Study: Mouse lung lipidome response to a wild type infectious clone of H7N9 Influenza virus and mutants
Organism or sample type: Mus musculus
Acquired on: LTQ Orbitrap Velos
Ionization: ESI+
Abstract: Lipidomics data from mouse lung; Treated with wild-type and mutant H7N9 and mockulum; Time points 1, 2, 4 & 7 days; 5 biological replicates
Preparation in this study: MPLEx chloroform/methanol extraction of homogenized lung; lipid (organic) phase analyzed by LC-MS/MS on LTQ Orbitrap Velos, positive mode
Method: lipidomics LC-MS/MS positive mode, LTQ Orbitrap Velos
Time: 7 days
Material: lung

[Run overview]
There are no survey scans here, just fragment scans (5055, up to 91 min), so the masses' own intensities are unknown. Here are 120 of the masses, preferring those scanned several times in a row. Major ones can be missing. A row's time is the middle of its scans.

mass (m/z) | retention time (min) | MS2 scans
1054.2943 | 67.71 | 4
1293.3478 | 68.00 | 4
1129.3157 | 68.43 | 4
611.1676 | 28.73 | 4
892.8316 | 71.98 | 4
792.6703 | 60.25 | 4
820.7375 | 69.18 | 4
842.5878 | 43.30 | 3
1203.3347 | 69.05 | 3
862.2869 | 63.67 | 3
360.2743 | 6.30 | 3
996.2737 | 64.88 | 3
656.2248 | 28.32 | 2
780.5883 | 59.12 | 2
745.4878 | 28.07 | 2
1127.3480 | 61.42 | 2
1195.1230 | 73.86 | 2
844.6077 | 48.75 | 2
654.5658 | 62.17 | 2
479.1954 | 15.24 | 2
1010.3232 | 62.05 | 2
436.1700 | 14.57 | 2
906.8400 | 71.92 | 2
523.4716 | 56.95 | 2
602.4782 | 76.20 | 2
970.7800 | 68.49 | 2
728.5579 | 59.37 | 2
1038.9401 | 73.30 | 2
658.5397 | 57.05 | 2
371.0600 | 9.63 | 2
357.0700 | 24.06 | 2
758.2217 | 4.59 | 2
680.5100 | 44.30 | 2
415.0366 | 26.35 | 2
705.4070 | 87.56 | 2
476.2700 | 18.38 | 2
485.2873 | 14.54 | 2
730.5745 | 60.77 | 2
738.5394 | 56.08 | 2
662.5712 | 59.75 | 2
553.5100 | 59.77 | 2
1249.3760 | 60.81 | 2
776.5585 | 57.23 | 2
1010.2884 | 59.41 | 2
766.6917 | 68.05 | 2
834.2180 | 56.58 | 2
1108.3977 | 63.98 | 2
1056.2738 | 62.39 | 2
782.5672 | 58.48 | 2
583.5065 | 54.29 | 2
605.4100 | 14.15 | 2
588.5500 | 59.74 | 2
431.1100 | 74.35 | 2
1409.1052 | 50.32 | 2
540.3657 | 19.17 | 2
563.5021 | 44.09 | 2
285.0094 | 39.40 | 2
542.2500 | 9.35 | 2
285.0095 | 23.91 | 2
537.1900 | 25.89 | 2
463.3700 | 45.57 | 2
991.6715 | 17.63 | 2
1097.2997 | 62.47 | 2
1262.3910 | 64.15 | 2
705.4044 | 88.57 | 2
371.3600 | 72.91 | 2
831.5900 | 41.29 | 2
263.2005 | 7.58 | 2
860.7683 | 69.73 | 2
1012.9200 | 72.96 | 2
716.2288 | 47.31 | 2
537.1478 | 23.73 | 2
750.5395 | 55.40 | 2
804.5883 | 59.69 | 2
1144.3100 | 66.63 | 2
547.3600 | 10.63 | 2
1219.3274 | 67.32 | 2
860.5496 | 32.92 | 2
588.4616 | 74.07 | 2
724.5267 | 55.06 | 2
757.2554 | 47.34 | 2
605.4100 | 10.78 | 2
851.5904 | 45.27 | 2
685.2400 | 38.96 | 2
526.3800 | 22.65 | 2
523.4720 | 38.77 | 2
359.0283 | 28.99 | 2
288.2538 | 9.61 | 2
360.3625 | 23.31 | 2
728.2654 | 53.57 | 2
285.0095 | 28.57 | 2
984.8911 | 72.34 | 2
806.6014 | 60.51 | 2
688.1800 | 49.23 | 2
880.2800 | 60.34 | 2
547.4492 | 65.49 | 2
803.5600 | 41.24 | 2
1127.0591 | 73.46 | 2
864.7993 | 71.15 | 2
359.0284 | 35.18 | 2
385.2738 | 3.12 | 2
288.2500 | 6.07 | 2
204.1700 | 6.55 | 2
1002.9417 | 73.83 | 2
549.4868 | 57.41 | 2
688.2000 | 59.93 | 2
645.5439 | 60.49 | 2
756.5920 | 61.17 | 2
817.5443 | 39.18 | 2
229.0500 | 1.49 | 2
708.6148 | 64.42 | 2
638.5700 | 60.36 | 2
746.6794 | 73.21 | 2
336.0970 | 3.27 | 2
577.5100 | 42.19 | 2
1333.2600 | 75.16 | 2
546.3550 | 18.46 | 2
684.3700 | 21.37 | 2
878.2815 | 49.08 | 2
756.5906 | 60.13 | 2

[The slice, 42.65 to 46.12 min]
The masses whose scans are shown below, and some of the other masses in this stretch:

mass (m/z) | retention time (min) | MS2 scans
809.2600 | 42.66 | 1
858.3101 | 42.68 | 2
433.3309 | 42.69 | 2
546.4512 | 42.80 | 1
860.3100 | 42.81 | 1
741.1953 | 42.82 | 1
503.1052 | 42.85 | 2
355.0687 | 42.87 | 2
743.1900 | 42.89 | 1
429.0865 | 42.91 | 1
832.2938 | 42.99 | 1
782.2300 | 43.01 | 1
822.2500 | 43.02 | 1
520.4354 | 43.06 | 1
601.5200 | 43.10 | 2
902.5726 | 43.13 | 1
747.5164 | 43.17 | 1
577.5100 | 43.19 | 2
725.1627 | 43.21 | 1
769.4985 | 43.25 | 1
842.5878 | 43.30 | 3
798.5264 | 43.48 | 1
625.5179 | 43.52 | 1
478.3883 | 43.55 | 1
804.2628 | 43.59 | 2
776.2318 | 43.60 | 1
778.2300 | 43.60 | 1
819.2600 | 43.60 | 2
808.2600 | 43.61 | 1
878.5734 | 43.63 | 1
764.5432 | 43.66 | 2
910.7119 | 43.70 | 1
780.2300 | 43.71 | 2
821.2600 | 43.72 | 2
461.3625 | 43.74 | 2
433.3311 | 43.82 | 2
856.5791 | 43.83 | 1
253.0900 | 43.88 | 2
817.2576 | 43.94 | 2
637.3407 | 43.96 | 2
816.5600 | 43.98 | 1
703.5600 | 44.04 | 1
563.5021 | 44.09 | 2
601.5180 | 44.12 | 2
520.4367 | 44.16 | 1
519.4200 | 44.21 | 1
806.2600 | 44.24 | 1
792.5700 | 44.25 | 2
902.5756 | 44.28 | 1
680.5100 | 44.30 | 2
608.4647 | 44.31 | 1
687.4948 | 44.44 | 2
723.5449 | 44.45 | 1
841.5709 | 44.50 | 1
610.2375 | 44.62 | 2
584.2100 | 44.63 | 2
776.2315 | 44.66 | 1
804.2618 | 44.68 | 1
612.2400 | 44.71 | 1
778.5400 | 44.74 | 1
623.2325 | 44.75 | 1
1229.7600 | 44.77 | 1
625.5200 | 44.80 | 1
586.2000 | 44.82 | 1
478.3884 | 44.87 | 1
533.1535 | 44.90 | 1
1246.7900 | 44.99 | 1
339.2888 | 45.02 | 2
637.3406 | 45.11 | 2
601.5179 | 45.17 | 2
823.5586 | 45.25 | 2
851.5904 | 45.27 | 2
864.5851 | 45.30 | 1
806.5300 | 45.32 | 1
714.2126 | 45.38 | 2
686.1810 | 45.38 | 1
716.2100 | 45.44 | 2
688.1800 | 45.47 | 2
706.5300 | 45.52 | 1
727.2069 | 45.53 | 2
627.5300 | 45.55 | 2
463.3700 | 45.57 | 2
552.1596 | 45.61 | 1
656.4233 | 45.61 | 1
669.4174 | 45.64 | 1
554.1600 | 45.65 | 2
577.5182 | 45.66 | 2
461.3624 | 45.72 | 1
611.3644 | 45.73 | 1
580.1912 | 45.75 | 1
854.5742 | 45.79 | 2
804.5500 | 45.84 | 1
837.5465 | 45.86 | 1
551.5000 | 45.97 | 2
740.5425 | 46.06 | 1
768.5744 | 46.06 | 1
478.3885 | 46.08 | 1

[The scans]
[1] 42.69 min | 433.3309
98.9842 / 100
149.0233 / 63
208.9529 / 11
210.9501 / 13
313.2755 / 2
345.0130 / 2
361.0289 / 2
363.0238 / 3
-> Tentative composition C27H45O4+. Some main peaks are unassigned, so the spectrum may be mixed.

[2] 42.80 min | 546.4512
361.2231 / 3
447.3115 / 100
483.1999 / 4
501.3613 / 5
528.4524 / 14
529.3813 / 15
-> Tentative composition C34H60NO4+. A better scan would help confirm this. Some main peaks are unassigned, so the spectrum may be mixed.

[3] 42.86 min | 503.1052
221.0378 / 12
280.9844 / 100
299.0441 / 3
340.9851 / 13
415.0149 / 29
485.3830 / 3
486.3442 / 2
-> Likely siloxane background ion. A better scan would help confirm this. (p = 0.93)

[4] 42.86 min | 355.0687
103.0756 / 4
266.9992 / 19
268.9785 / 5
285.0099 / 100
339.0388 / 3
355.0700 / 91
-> Likely siloxane background ion. (p = 0.95)

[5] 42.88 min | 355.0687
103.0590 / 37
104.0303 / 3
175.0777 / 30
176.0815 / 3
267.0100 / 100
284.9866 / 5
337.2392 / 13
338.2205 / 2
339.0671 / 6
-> Likely siloxane background ion. A better scan would help confirm this. (p = 0.93)

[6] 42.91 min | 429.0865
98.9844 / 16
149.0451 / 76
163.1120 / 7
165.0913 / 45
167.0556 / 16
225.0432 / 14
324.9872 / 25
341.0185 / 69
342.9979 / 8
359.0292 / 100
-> Likely siloxane background ion. (p = 0.95)

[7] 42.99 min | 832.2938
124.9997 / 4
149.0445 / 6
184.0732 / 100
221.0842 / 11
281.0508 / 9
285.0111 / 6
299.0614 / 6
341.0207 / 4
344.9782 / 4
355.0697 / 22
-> Likely siloxane background ion. (p = 0.95)

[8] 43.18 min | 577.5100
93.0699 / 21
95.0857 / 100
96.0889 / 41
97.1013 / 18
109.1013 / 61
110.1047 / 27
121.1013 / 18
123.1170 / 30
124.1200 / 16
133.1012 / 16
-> By mass alone: 133.1012 C10H13+, 123.1170 C9H15+, 121.1013 C9H13+, 109.1013 C8H13+, 97.1013 C7H13+, 95.0857 C7H11+, 93.0699 C7H9+. Formula: undetermined. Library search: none.

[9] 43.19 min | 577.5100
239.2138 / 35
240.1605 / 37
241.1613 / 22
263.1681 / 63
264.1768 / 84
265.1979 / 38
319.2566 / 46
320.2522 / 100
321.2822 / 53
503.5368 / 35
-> Formula: undetermined. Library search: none.

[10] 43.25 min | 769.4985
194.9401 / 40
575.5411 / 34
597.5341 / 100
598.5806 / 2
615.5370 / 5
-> Tentative composition C42H74O10P+. A better scan would help confirm this.

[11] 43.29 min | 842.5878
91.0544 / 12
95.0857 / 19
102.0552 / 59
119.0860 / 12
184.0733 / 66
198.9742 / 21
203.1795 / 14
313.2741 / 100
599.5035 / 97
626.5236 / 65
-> By mass alone: 119.0860 C9H11+, 102.0552 C4H8NO2+, 95.0857 C7H11+, 91.0544 C7H7+. Formula: undetermined. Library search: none.

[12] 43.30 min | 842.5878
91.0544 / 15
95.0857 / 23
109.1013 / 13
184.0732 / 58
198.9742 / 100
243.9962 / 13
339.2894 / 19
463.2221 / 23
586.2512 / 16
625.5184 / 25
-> Tentatively the lipid PC 38:4;O2 (C46H84NO10P, [M+H]+). The call may need more than this one scan. (p = 0.54).
Annotated peaks: m/z 339.2894 C21H39O3+ | m/z 184.0732 C5H15NO4P+ | m/z 109.1013 C8H13+ | m/z 95.0857 C7H11+ | m/z 91.0544 C7H7+

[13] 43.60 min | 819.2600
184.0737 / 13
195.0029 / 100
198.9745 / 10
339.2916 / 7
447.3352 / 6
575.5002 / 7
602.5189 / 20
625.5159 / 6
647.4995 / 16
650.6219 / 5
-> Formula: undetermined. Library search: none.

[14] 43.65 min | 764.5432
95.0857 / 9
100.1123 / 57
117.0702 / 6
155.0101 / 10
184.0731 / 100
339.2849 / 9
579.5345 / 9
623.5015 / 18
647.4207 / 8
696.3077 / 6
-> Likely formula C40H78NO10P ([M+H]+, ion C40H79NO10P+). (p = 0.90). Likely class: Glycerophospholipids.
Annotated peaks: m/z 623.5015 C34H72O7P+ (C6H7NO3 lost) | m/z 579.5345 C37H71O4+ (C3H8NO6P lost) | m/z 184.0731 C5H15NO4P+ | m/z 155.0101 C3H8O5P+ | m/z 117.0702 C9H9+ | m/z 100.1123 C6H14N+ | m/z 95.0857 C7H11+

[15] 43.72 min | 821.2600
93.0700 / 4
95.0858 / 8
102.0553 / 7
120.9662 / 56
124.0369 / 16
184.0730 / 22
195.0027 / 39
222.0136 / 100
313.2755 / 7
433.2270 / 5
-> By mass alone: 102.0553 C4H8NO2+, 95.0858 C7H11+. Formula: undetermined. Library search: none.

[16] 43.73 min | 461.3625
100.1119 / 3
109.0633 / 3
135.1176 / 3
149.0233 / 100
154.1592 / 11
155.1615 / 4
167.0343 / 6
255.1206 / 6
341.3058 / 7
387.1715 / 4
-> Likely formula C29H48O4 ([M+H]+, ion C29H49O4+). A better scan would help confirm this. (p = 0.72).
Annotated peaks: m/z 341.3058 C21H41O3+ (C8H8O lost) | m/z 167.0343 C8H7O4+ | m/z 149.0233 C8H5O3+
Candidates for C29H48O4 [M+H]+, with the chance of each: 1-O-decyl 2-O-undecyl benzene-1,2-dicarboxylate, CCCCCCCCCCCOC(=O)c1ccccc1C(=O)OCCCCCCCCCC (14%) | 2-henicosoxycarbonylbenzoic acid, CCCCCCCCCCCCCCCCCCCCCOC(=O)c1ccccc1C(=O)O (5%) | something else (81%)

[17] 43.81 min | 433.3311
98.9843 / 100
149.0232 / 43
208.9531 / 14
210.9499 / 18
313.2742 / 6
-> Tentative composition C27H45O4+. Some main peaks are unassigned, so the spectrum may be mixed.

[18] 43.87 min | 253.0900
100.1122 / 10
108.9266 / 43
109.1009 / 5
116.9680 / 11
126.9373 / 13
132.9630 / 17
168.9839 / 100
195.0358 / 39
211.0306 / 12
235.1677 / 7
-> By mass alone: 109.1009 C8H13+. Formula: undetermined. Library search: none.

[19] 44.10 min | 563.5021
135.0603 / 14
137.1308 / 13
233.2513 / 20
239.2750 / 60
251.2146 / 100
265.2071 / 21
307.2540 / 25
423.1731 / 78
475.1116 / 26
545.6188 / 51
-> Composition C36H67O4+; not identified further. A better scan would help confirm this.

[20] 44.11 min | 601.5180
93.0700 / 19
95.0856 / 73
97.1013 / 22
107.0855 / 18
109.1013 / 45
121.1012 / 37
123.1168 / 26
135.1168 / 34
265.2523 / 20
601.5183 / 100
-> Likely formula C39H70O5 ([M+H-H2O]+, ion C39H69O4+). (p = 0.84).
Annotated peaks: m/z 601.5183 C39H69O4+ (precursor) | m/z 265.2523 C18H33O+ | m/z 135.1168 C10H15+ | m/z 123.1168 C9H15+ | m/z 121.1012 C9H13+ | m/z 109.1013 C8H13+ | m/z 107.0855 C8H11+ | m/z 97.1013 C7H13+ | m/z 95.0856 C7H11+ | m/z 93.0700 C7H9+

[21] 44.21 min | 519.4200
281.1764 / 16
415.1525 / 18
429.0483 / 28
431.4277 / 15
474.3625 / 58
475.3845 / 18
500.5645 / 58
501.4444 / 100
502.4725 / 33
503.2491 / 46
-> Losses from the precursor: C2H7N to 474.3625. Formula: undetermined. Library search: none.

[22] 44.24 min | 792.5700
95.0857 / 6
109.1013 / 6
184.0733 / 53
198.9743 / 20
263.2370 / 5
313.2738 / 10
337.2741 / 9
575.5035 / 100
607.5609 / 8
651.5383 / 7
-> By mass alone: 109.1013 C8H13+, 95.0857 C7H11+. Formula: undetermined. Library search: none.

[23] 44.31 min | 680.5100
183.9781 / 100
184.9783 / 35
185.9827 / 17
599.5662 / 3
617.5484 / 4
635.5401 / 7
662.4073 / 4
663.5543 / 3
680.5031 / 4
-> Likely inorganic or metal-containing ion. (p = 0.65)

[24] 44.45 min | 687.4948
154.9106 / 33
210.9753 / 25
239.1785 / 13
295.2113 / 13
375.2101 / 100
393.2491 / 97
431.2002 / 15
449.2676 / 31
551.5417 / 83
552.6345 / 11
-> Tentative composition C38H72O8P+.

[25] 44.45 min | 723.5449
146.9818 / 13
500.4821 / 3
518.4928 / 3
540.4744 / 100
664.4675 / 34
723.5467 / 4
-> Lipid SM 34:2;O2 (C39H77N2O6P, [M+Na]+); chains and positions are not fixed. (p = 0.99).
Annotated peaks: m/z 723.5467 C39H77N2NaO6P+ (precursor) | m/z 664.4675 C36H68NNaO6P+ (C3H9N lost) | m/z 540.4744 C34H63NNaO2+ (C5H14NO4P lost) | m/z 146.9818 C2H5NaO4P+

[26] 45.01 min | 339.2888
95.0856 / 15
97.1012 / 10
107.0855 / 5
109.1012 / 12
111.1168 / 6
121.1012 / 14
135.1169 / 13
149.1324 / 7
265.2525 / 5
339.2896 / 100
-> Likely formula C21H40O4 ([M+H-H2O]+, ion C21H39O3+). (p = 0.84).
Annotated peaks: m/z 339.2896 C21H39O3+ (precursor) | m/z 265.2525 C18H33O+ (C3H6O2 lost) | m/z 149.1324 C11H17+ (C10H22O3 lost) | m/z 135.1169 C10H15+ | m/z 121.1012 C9H13+ | m/z 111.1168 C8H15+ | m/z 109.1012 C8H13+ | m/z 107.0855 C8H11+ | m/z 97.1012 C7H13+ | m/z 95.0856 C7H11+

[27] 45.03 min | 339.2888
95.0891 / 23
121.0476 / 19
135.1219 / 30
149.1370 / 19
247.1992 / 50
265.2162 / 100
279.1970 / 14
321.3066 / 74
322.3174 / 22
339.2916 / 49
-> Composition C21H39O3+; not identified further. Some main peaks are unassigned, so the spectrum may be mixed.

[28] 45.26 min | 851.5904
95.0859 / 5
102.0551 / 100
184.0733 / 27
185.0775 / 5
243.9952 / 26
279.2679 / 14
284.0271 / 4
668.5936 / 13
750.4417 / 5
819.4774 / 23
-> By mass alone: 102.0551 C4H8NO2+, 95.0859 C7H11+. Formula: undetermined. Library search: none.

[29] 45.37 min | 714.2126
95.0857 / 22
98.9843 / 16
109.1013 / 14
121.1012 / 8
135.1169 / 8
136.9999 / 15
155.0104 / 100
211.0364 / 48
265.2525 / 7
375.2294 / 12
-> By mass alone: 135.1169 C10H15+, 121.1012 C9H13+, 109.1013 C8H13+, 95.0857 C7H11+. Formula: undetermined. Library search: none.

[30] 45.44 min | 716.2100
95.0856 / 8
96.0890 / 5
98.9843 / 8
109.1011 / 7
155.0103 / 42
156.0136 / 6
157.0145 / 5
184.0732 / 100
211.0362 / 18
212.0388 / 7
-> By mass alone: 109.1011 C8H13+, 95.0856 C7H11+. Formula: undetermined. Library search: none.

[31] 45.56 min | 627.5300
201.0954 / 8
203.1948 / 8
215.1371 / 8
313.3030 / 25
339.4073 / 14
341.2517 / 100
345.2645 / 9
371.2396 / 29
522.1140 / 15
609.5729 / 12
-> Composition C41H71O4+; not identified further. A better scan would help confirm this. Some main peaks are unassigned, so the spectrum may be mixed.

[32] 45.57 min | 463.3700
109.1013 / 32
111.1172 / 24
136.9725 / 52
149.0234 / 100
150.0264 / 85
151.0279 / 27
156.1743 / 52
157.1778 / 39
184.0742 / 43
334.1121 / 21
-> By mass alone: 156.1743 C10H22N+, 111.1172 C8H15+, 109.1013 C8H13+. Formula: undetermined. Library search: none.

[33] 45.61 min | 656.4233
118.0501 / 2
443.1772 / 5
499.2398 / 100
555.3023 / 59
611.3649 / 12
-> Losses from the precursor: C2H7N to 611.3649. Tentative formulas, best first: C31H62NO13+ 0.24. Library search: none.

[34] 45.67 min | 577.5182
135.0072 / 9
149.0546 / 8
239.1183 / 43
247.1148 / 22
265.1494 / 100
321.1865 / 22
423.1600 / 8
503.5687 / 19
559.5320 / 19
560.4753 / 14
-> Composition C37H69O4+; not identified further. A better scan would help confirm this.

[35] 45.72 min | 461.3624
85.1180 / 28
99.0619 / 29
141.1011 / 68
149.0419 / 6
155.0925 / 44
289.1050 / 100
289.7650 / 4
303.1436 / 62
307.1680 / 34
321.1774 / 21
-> Tentative composition C29H49O4+. Another ion of the same compound would help confirm this. Some main peaks are unassigned, so the spectrum may be mixed.

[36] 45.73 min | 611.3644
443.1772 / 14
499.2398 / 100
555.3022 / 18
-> Tentative composition C40H52O3P+. (p = 0.66). Likely class: Benzene and substituted derivatives.
Annotated peaks: m/z 555.3022 C36H44O3P+ (C4H8 lost) | m/z 499.2398 C32H36O3P+ (C8H16 lost) | m/z 443.1772 C28H28O3P+ (C12H24 lost)
Candidates for C40H51O3P [M+H]+, with the chance of each: CC(C)(C)c1ccc(OP(Oc2ccc(-c3ccccc3)cc2)Oc2ccc(C(C)(C)C)cc2C(C)(C)C)c(C(C)(C)C)c1 (in silico) (10%) | something else (90%)

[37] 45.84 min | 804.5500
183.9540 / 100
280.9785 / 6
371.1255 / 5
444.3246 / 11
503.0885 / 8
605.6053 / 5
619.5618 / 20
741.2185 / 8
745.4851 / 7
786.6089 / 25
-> Tentative composition C44H80NNaO8P+. (p = 0.70).
Annotated peaks: m/z 619.5618 C38H76NaO4+ (C6H4NO4P lost) | m/z 444.3246 C24H47NO4P+ | m/z 183.9540 C4H2NaO5P+•

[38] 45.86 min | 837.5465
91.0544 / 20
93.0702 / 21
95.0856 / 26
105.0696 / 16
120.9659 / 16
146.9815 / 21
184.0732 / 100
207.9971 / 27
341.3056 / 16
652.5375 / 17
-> Probably PS 40:6, C46H78NO10P, as [M+H]+. What was isolated is the M+1 isotope of that ion. (p = 0.88)

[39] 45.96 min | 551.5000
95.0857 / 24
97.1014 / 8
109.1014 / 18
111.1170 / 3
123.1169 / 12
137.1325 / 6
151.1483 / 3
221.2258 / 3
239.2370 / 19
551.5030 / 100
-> Composition C35H67O4+; not identified further. (p = 1.00). Likely class: Glycerolipids.
Annotated peaks: m/z 551.5030 C35H67O4+ (precursor) | m/z 239.2370 C16H31O+ | m/z 221.2258 C16H29+ | m/z 151.1483 C11H19+ | m/z 137.1325 C10H17+ | m/z 123.1169 C9H15+ | m/z 111.1170 C8H15+ | m/z 109.1014 C8H13+ | m/z 97.1014 C7H13+ | m/z 95.0857 C7H11+

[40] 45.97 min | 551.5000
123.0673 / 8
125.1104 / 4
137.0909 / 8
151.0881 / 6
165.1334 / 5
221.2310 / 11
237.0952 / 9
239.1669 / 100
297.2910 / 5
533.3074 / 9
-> Composition C35H67O4+; not identified further. A better scan would help confirm this.

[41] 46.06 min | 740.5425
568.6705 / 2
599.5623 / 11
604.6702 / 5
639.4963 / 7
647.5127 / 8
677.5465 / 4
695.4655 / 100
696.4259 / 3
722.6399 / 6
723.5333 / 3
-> Tentative composition C38H79NO10P+. Another ion of the same compound would help confirm this. Some main peaks are unassigned, so the spectrum may be mixed.

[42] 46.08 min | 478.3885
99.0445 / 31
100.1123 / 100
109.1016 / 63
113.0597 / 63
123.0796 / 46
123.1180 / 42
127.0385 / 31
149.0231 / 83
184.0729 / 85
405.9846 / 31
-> By mass alone: 113.0597 C6H9O2+, 109.1016 C8H13+, 100.1123 C6H14N+, 99.0445 C5H7O2+. Formula: undetermined. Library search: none.

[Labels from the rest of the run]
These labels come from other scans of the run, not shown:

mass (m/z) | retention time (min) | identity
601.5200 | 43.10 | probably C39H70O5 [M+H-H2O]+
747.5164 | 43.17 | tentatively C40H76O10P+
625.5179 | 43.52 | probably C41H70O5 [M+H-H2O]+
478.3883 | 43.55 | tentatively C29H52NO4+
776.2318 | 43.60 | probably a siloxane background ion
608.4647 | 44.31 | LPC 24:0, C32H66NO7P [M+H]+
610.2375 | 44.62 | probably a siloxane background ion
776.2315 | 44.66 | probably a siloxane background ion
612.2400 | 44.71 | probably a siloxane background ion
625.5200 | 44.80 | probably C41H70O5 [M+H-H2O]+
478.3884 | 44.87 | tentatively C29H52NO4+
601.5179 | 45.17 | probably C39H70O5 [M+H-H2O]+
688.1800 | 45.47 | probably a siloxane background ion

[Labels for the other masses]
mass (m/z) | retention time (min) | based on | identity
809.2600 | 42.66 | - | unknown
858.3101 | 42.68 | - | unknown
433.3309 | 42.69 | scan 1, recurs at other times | tentatively C27H45O4+ (the spectrum may be mixed) (perhaps background, or a peak's tail)
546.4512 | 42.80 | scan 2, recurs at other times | tentatively C34H60NO4+ (the spectrum may be mixed) (perhaps background, or a peak's tail)
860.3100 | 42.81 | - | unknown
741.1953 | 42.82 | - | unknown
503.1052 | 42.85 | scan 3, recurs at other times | probably a siloxane background ion (perhaps background, or a peak's tail)
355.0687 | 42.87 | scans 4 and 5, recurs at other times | probably a siloxane background ion (perhaps background, or a peak's tail)
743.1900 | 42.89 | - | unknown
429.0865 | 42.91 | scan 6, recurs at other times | probably a siloxane background ion (perhaps background, or a peak's tail)
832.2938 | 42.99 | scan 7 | probably a siloxane background ion
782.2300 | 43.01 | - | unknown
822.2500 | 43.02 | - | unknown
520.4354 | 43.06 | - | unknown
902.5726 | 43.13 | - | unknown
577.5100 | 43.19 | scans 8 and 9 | unknown
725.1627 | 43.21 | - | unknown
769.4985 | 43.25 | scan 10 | tentatively C42H74O10P+
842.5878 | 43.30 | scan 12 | tentatively PC 38:4;O2, C46H84NO10P [M+H]+
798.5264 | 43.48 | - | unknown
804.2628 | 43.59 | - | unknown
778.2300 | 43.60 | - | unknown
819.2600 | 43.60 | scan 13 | unknown
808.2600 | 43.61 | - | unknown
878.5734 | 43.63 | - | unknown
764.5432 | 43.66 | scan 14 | probably C40H78NO10P [M+H]+
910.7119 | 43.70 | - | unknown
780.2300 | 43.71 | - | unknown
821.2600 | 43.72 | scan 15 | unknown
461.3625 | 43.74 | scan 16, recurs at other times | probably C29H48O4 [M+H]+ (perhaps background, or a peak's tail)
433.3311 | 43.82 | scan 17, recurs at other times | tentatively C27H45O4+ (the spectrum may be mixed) (perhaps background, or a peak's tail)
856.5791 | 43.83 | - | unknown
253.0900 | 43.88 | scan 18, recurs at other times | unknown (perhaps background, or a peak's tail)
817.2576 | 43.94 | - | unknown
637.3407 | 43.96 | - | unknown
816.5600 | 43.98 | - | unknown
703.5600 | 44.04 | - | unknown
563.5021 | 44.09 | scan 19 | probably C36H67O4+
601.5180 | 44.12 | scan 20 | probably C39H70O5 [M+H-H2O]+
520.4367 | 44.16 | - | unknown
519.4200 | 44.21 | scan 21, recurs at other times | unknown (perhaps background, or a peak's tail)
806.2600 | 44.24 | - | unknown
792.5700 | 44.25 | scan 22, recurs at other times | unknown (perhaps background, or a peak's tail)
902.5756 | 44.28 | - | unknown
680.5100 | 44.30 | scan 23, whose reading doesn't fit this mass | unknown
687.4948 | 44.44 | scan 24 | tentatively C38H72O8P+
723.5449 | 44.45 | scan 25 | SM 34:2;O2, C39H77N2O6P [M+Na]+
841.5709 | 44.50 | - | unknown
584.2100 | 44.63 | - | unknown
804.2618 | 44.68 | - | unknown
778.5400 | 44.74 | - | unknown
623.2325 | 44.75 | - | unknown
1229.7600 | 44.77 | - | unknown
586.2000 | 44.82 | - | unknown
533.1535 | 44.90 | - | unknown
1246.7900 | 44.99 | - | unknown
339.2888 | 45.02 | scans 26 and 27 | probably C21H40O4 [M+H-H2O]+
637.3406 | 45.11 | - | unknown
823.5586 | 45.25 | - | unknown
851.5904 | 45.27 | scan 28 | unknown
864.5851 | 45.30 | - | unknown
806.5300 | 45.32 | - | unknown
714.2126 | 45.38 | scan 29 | unknown
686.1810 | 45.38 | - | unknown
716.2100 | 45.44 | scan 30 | unknown
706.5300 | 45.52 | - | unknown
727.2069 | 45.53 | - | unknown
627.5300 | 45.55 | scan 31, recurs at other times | probably C41H71O4+ (the spectrum may be mixed) (perhaps background, or a peak's tail)
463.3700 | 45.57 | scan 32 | unknown
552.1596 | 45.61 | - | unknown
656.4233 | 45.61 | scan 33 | unknown
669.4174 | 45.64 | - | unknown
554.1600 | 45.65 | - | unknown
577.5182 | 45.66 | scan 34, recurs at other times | probably C37H69O4+ (perhaps background, or a peak's tail)
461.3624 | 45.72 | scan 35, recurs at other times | tentatively C29H49O4+ (the spectrum may be mixed) (perhaps background, or a peak's tail)
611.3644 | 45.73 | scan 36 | tentatively C40H52O3P+
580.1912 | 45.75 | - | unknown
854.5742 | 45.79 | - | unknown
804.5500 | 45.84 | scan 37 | tentatively C44H80NNaO8P+
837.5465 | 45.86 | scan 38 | perhaps an isotope peak of C46H79NO10P+
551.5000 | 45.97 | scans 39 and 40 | C35H67O4+
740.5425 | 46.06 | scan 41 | tentatively C38H79NO10P+ (the spectrum may be mixed)
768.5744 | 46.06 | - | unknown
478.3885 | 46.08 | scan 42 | unknown